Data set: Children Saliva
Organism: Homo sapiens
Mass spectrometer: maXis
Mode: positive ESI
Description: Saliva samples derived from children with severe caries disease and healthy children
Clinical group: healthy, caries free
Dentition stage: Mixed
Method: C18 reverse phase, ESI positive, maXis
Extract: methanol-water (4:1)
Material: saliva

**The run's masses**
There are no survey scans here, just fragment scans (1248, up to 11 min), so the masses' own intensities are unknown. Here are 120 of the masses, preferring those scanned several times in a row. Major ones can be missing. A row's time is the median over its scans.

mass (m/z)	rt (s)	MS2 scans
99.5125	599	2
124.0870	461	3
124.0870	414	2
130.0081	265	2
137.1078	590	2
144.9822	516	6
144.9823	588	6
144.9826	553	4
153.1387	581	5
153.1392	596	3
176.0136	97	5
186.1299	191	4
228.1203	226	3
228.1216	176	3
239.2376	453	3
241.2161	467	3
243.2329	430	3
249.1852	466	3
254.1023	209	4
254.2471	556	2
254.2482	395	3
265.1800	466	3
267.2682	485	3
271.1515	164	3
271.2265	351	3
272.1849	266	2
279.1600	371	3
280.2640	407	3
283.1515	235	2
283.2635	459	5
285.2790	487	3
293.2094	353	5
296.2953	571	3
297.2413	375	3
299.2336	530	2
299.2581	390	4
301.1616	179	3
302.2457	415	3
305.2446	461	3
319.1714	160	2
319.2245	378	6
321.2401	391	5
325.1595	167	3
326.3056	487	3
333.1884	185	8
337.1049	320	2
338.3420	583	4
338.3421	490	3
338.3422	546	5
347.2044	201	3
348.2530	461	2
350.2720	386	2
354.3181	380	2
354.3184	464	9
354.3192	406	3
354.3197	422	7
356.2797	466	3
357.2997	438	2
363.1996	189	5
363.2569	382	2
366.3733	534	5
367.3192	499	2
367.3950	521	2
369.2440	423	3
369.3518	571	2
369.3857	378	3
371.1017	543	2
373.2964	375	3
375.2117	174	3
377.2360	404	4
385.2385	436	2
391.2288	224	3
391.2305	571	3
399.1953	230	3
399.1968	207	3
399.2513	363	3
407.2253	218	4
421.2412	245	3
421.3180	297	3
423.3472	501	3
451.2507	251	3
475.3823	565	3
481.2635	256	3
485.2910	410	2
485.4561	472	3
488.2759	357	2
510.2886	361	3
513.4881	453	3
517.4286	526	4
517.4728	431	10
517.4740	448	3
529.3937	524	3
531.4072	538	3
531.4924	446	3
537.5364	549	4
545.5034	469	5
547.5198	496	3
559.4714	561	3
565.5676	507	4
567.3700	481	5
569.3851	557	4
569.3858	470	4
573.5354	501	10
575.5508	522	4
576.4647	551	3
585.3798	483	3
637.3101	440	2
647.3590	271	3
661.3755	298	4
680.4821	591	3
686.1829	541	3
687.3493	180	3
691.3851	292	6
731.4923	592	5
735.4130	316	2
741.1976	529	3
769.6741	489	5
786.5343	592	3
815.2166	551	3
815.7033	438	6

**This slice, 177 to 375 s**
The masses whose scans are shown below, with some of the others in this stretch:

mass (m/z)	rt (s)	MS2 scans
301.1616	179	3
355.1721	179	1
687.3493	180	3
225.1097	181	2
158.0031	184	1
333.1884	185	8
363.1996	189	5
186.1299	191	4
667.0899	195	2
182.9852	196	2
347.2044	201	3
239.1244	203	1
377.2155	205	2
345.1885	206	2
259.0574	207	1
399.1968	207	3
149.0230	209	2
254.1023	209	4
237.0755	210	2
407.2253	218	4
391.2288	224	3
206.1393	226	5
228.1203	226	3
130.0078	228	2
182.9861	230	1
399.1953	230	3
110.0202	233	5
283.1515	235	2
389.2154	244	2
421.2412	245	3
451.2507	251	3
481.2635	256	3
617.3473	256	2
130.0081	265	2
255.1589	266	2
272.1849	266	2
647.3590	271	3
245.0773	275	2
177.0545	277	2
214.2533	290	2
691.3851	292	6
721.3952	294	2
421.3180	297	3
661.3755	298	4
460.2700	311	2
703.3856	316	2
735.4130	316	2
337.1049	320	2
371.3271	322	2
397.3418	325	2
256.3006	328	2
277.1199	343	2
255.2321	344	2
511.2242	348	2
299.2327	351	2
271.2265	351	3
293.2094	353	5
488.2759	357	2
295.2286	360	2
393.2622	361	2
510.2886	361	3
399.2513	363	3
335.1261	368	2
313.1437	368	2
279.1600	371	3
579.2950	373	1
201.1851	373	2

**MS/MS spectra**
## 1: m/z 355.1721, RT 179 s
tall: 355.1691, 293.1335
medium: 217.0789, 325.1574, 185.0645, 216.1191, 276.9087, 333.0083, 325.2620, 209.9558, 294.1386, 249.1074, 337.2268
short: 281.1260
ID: Best ion formula, uncertain: C12H24N6NaO5+. This ion alone may not settle the call.
Fragment ions:
355.1691 = C12H24N6NaO5+ precursor
325.1574 = C11H22N6NaO4+ loss of CH2O
281.1260 = C12H17N4O4+
249.1074 = C8H14N6NaO2+ loss of C4H10O3
217.0789 = C6H14N2NaO5+ loss of C6H10N4
185.0645 = C4H10N4NaO3+ loss of C8H14N2O2

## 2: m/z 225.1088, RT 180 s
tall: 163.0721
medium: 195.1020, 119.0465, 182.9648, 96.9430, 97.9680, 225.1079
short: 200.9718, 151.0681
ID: Best ion formula, uncertain: C10H18NaO4+. This scan alone may not settle the call.
Fragment ions:
225.1079 = C10H18NaO4+ precursor
163.0721 = C8H12NaO2+ loss of C2H6O2
119.0465 = C6H8NaO+ loss of C4H10O3

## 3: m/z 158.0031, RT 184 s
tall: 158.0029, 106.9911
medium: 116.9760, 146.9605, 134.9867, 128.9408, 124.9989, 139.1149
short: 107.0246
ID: Reads as inorganic or metal-containing ion. This scan alone may not settle the call.

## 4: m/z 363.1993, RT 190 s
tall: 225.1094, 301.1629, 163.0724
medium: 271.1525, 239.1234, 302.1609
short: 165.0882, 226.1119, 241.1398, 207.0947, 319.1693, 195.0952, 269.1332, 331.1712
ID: Tentatively COCN(CO)c1nc(N(CO)COC)nc(N(COC)COC)n1 (C13H26N6O6, [M+H]+).
Ranked candidates for C13H26N6O6 [M+H]+:
COCN(CO)c1nc(N(CO)COC)nc(N(COC)COC)n1: 0.51
COCN(COC)c1nc(N(CO)CO)nc(N(COC)COC)n1: 0.08
something else: 0.41
Fragment ions:
331.1712 = C12H23N6O5+ loss of CH4O
239.1234 = C8H19N2O6+ loss of C5H8N4
225.1094 = C7H17N2O6+ loss of C6H10N4
165.0882 = C6H9N6+

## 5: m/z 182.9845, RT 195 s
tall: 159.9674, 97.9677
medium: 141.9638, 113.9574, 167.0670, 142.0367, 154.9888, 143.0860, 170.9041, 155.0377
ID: Reads as iron adduct ion (FeC5H7N2O2+). This scan alone may not settle the call.

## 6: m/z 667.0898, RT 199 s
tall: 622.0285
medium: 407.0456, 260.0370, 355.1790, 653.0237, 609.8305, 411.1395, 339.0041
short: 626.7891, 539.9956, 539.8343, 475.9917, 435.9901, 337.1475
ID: Precursor loses C2H7N to 622.0285.

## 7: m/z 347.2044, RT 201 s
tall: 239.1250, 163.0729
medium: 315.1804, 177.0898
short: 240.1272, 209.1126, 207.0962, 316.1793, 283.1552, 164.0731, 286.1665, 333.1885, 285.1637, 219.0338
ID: Tentatively COCNc1nc(N(COC)COC)nc(N(COC)COC)n1 (C13H26N6O5, [M+H]+). Likely class: Triazines.
Ranked candidates for C13H26N6O5 [M+H]+:
COCNc1nc(N(COC)COC)nc(N(COC)COC)n1: 0.68
something else: 0.32
Fragment ions:
239.1250 = C11H17N3O3+•
209.1126 = C7H17N2O5+ loss of C6H10N4
163.0729 = C6H7N6+

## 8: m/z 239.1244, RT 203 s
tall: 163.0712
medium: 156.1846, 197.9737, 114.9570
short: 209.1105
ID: Best ion formula, uncertain: C11H20NaO4+. This scan alone may not settle the call. Some main peaks are unassigned, so the spectrum may be mixed.

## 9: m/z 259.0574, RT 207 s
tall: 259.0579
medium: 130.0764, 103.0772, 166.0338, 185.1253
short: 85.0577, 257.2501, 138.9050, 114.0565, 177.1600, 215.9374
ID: Best ion formula, uncertain: C12H12NaO5+. This ion alone may not settle the call.

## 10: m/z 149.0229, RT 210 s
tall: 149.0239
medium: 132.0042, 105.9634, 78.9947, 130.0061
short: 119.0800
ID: Best ion formula, uncertain: C8H5O3+. This scan alone may not settle the call.

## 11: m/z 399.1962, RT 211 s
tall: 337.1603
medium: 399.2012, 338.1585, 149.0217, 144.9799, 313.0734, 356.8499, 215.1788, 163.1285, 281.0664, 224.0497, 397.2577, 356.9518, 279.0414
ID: Ion formula C14H28N6NaO6+; adduct and structure open. This ion alone may not settle the call.

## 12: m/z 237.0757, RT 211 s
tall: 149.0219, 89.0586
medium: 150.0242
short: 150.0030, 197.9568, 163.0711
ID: Ion formula C12H13O5+; adduct and structure open. This scan alone may not settle the call.

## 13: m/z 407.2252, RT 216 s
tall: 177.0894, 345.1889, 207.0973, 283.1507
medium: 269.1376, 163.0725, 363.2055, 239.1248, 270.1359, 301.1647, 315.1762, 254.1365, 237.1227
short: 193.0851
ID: C15H31N6O7+; most likely C15H30N6O7 as [M+H]+. No structure assigned.
Ranked candidates for C15H30N6O7 [M+H]+:
COCOCN(COC)c1nc(N(CO)COC)nc(N(COC)COC)n1: 0.49
something else: 0.51
Fragment ions:
345.1889 = C13H25N6O5+ loss of C2H6O2
315.1762 = C12H23N6O4+ loss of C3H8O3
301.1647 = C13H23N3O5+•
283.1507 = C10H23N2O7+ loss of C5H8N4
239.1248 = C8H19N2O6+ loss of C7H12N4O
237.1227 = C12H17N2O3+
193.0851 = C11H13O3+
163.0725 = C6H7N6+

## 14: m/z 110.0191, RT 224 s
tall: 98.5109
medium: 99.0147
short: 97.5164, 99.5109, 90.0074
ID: Reads as inorganic or metal-containing ion. This scan alone may not settle the call.

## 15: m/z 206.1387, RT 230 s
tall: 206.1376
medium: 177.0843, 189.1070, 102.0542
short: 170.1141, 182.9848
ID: C9H20NO4+; most likely C9H19NO4 as [M+H]+. No structure assigned.

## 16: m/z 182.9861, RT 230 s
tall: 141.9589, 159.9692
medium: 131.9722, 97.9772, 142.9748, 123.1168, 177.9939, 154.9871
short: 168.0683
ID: Reads as inorganic or metal-containing ion.

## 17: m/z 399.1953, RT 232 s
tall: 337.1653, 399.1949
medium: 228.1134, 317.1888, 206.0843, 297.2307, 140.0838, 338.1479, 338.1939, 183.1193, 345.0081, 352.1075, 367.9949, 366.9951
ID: Best ion formula, uncertain: C14H28N6NaO6+. This ion alone may not settle the call.

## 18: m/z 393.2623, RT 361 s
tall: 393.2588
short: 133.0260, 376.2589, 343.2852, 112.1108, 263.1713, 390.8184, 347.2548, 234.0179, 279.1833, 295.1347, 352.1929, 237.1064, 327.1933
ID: Best ion formula, uncertain: C21H38NaO5+. This ion alone may not settle the call.

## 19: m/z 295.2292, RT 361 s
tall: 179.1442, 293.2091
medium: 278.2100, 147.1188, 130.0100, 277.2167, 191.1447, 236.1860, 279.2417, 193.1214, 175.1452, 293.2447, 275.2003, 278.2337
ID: Ion formula C18H31O3+; adduct and structure open. This scan alone may not settle the call.

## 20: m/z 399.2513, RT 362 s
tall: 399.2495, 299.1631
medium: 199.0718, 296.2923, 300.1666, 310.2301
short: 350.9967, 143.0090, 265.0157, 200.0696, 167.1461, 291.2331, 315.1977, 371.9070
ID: [M+H]+ of C18H39O7P; a weak lead is Tri(butoxyethyl)phosphate, CCCCOCCOP(=O)(OCCOCCCC)OCCOCCCC or something close to it.
Ranked candidates for C18H39O7P [M+H]+:
Tri(butoxyethyl)phosphate, CCCCOCCOP(=O)(OCCOCCCC)OCCOCCCC: 0.57
tris[1-(2-methylpropoxy)ethyl] phosphate, CC(C)COC(C)OP(=O)(OC(C)OCC(C)C)OC(C)OCC(C)C: 0.09
something else: 0.34
Fragment ions:
399.2495 = C18H40O7P+ precursor
299.1631 = C12H28O6P+ loss of C6H12O
199.0718 = C6H16O5P+

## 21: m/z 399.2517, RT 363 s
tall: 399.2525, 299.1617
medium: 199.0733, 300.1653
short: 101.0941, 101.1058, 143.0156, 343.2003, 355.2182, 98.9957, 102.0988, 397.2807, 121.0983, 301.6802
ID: [M+H]+ of C18H39O7P; probably Tri(butoxyethyl)phosphate, CCCCOCCOP(=O)(OCCOCCCC)OCCOCCCC or a near isomer. This scan alone may not settle the call.
Ranked candidates for C18H39O7P [M+H]+:
Tri(butoxyethyl)phosphate, CCCCOCCOP(=O)(OCCOCCCC)OCCOCCCC: 0.47
tris[1-(2-methylpropoxy)ethyl] phosphate, CC(C)COC(C)OP(=O)(OC(C)OCC(C)C)OC(C)OCC(C)C: 0.07
something else: 0.46
Fragment ions:
399.2525 = C18H40O7P+ precursor
299.1617 = C12H28O6P+ loss of C6H12O
199.0733 = C6H16O5P+

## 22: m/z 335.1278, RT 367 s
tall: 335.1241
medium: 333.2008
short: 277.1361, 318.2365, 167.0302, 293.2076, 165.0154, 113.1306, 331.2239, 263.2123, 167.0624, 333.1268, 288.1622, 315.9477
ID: Best ion formula, uncertain: C19H20NaO4+. This ion alone may not settle the call.

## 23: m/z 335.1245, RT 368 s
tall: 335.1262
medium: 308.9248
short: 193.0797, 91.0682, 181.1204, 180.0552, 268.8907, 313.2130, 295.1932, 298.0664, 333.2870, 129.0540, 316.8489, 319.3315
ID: Best ion formula, uncertain: C19H20NaO4+. This ion alone may not settle the call.

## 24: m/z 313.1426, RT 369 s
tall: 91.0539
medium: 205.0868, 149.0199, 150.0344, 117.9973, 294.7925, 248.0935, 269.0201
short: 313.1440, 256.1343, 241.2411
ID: [M+H]+ of C19H20O4; a weak lead is Benzyl butyl phthalate, CCCCOC(=O)c1ccccc1C(=O)OCc1ccccc1 or something close to it. This scan alone may not settle the call.
Fragment ions:
313.1440 = C19H21O4+ precursor
205.0868 = C12H13O3+ loss of C7H8O
91.0539 = C7H7+

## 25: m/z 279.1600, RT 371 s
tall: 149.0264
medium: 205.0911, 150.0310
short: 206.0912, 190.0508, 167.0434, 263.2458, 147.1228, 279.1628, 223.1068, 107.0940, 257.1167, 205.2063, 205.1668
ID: Ion formula C16H23O4+; adduct and structure open. This scan alone may not settle the call. Some main peaks are unassigned, so the spectrum may be mixed.

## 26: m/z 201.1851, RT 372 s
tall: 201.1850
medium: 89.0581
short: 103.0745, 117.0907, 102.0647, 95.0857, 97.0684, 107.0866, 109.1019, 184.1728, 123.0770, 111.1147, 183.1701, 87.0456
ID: C12H25O2+; most likely C12H24O2 as [M+H]+. No structure assigned.

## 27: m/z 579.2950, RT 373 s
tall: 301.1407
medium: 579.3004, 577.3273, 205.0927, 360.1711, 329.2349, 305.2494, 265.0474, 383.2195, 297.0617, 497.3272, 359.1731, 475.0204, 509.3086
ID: Ion formula C32H44NaO8+; adduct and structure open. This ion alone may not settle the call.

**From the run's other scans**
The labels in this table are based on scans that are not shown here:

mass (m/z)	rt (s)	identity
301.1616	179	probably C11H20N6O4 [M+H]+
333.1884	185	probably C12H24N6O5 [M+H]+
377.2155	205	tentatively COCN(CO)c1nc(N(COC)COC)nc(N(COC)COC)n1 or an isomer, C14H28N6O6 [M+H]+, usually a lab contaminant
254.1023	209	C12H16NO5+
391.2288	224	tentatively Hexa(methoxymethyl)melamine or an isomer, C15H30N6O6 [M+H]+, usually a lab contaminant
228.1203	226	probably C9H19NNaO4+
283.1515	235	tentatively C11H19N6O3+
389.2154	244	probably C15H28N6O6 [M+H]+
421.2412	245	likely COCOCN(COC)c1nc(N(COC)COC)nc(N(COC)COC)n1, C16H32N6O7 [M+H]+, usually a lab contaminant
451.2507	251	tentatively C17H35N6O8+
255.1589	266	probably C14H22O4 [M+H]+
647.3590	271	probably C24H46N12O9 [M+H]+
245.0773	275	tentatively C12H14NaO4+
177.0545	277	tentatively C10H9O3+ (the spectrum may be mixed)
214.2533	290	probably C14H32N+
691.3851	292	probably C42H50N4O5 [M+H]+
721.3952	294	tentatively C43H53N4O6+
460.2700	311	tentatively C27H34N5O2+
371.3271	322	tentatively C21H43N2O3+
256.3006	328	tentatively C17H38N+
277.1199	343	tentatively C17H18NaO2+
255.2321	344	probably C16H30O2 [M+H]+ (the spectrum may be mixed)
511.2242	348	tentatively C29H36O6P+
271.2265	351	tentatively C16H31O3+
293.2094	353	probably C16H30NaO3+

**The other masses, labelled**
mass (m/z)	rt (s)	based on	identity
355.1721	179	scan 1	tentatively C12H24N6NaO5+
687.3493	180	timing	probably [2M+Na]+ of the molecule that gives 333.1884 (C12H24N6O5)
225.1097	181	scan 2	tentatively C10H18NaO4+
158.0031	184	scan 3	probably an inorganic or metal-containing ion
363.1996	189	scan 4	tentatively COCN(CO)c1nc(N(CO)COC)nc(N(COC)COC)n1, C13H26N6O6 [M+H]+, usually a lab contaminant
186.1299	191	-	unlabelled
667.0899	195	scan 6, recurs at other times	unlabelled (perhaps background, or a peak's tail)
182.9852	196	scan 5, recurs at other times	probably an iron adduct ion (perhaps background, or a peak's tail)
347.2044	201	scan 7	tentatively COCNc1nc(N(COC)COC)nc(N(COC)COC)n1, C13H26N6O5 [M+H]+, usually a lab contaminant
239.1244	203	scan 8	tentatively C11H20NaO4+ (the spectrum may be mixed)
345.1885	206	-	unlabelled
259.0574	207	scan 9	tentatively C12H12NaO5+
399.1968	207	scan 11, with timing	probably [M+Na]+ of the molecule that gives 377.2155 (tentatively COCN(CO)c1nc(N(COC)COC)nc(N(COC)COC)n1 or an isomer), usually a lab contaminant
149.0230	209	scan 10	tentatively C8H5O3+
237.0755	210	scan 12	probably C12H13O5+
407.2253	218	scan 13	probably C15H30N6O7 [M+H]+
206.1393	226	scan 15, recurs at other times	probably C9H19NO4 [M+H]+ (perhaps background, or a peak's tail)
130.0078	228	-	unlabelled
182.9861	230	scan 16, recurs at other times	probably an inorganic or metal-containing ion (perhaps background, or a peak's tail)
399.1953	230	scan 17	tentatively C14H28N6NaO6+
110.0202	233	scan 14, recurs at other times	probably an inorganic or metal-containing ion (perhaps background, or a peak's tail)
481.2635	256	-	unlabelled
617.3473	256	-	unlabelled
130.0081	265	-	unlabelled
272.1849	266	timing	probably [M+NH4]+ of the molecule that gives 255.1589 (C14H22O4)
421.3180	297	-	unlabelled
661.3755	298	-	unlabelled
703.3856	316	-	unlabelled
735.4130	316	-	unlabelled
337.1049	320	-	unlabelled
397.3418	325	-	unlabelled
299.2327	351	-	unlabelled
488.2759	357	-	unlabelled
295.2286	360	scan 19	probably C18H31O3+
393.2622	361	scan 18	tentatively C21H38NaO5+
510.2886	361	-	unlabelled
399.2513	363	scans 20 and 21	likely Tri(butoxyethyl)phosphate or an isomer, C18H39O7P [M+H]+, usually a lab contaminant
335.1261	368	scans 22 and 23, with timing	probably [M+Na]+ of the molecule that gives 313.1437 (tentatively Benzyl butyl phthalate or an isomer), usually a lab contaminant
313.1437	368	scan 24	tentatively Benzyl butyl phthalate or an isomer, C19H20O4 [M+H]+, usually a lab contaminant
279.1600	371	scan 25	probably C16H23O4+ (the spectrum may be mixed)
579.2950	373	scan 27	probably C32H44NaO8+
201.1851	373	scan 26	probably C12H24O2 [M+H]+

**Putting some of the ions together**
- At 185 s, 2 masses probably come from one molecule, C12H24N6O5: 333.1884 [M+H]+ and 687.3493 [2M+Na]+.
- At 205 s, 2 masses probably come from one molecule, tentatively COCN(CO)c1nc(N(COC)COC)nc(N(COC)COC)n1 or an isomer (C14H28N6O6), usually a lab contaminant: 377.2155 [M+H]+ and 399.1968 [M+Na]+.
- At 266 s, 2 masses probably come from one molecule, C14H22O4: 255.1589 [M+H]+ and 272.1849 [M+NH4]+.
- At 368 s, 2 masses probably come from one molecule, tentatively Benzyl butyl phthalate or an isomer (C19H20O4), usually a lab contaminant: 313.1437 [M+H]+ and 335.1261 [M+Na]+.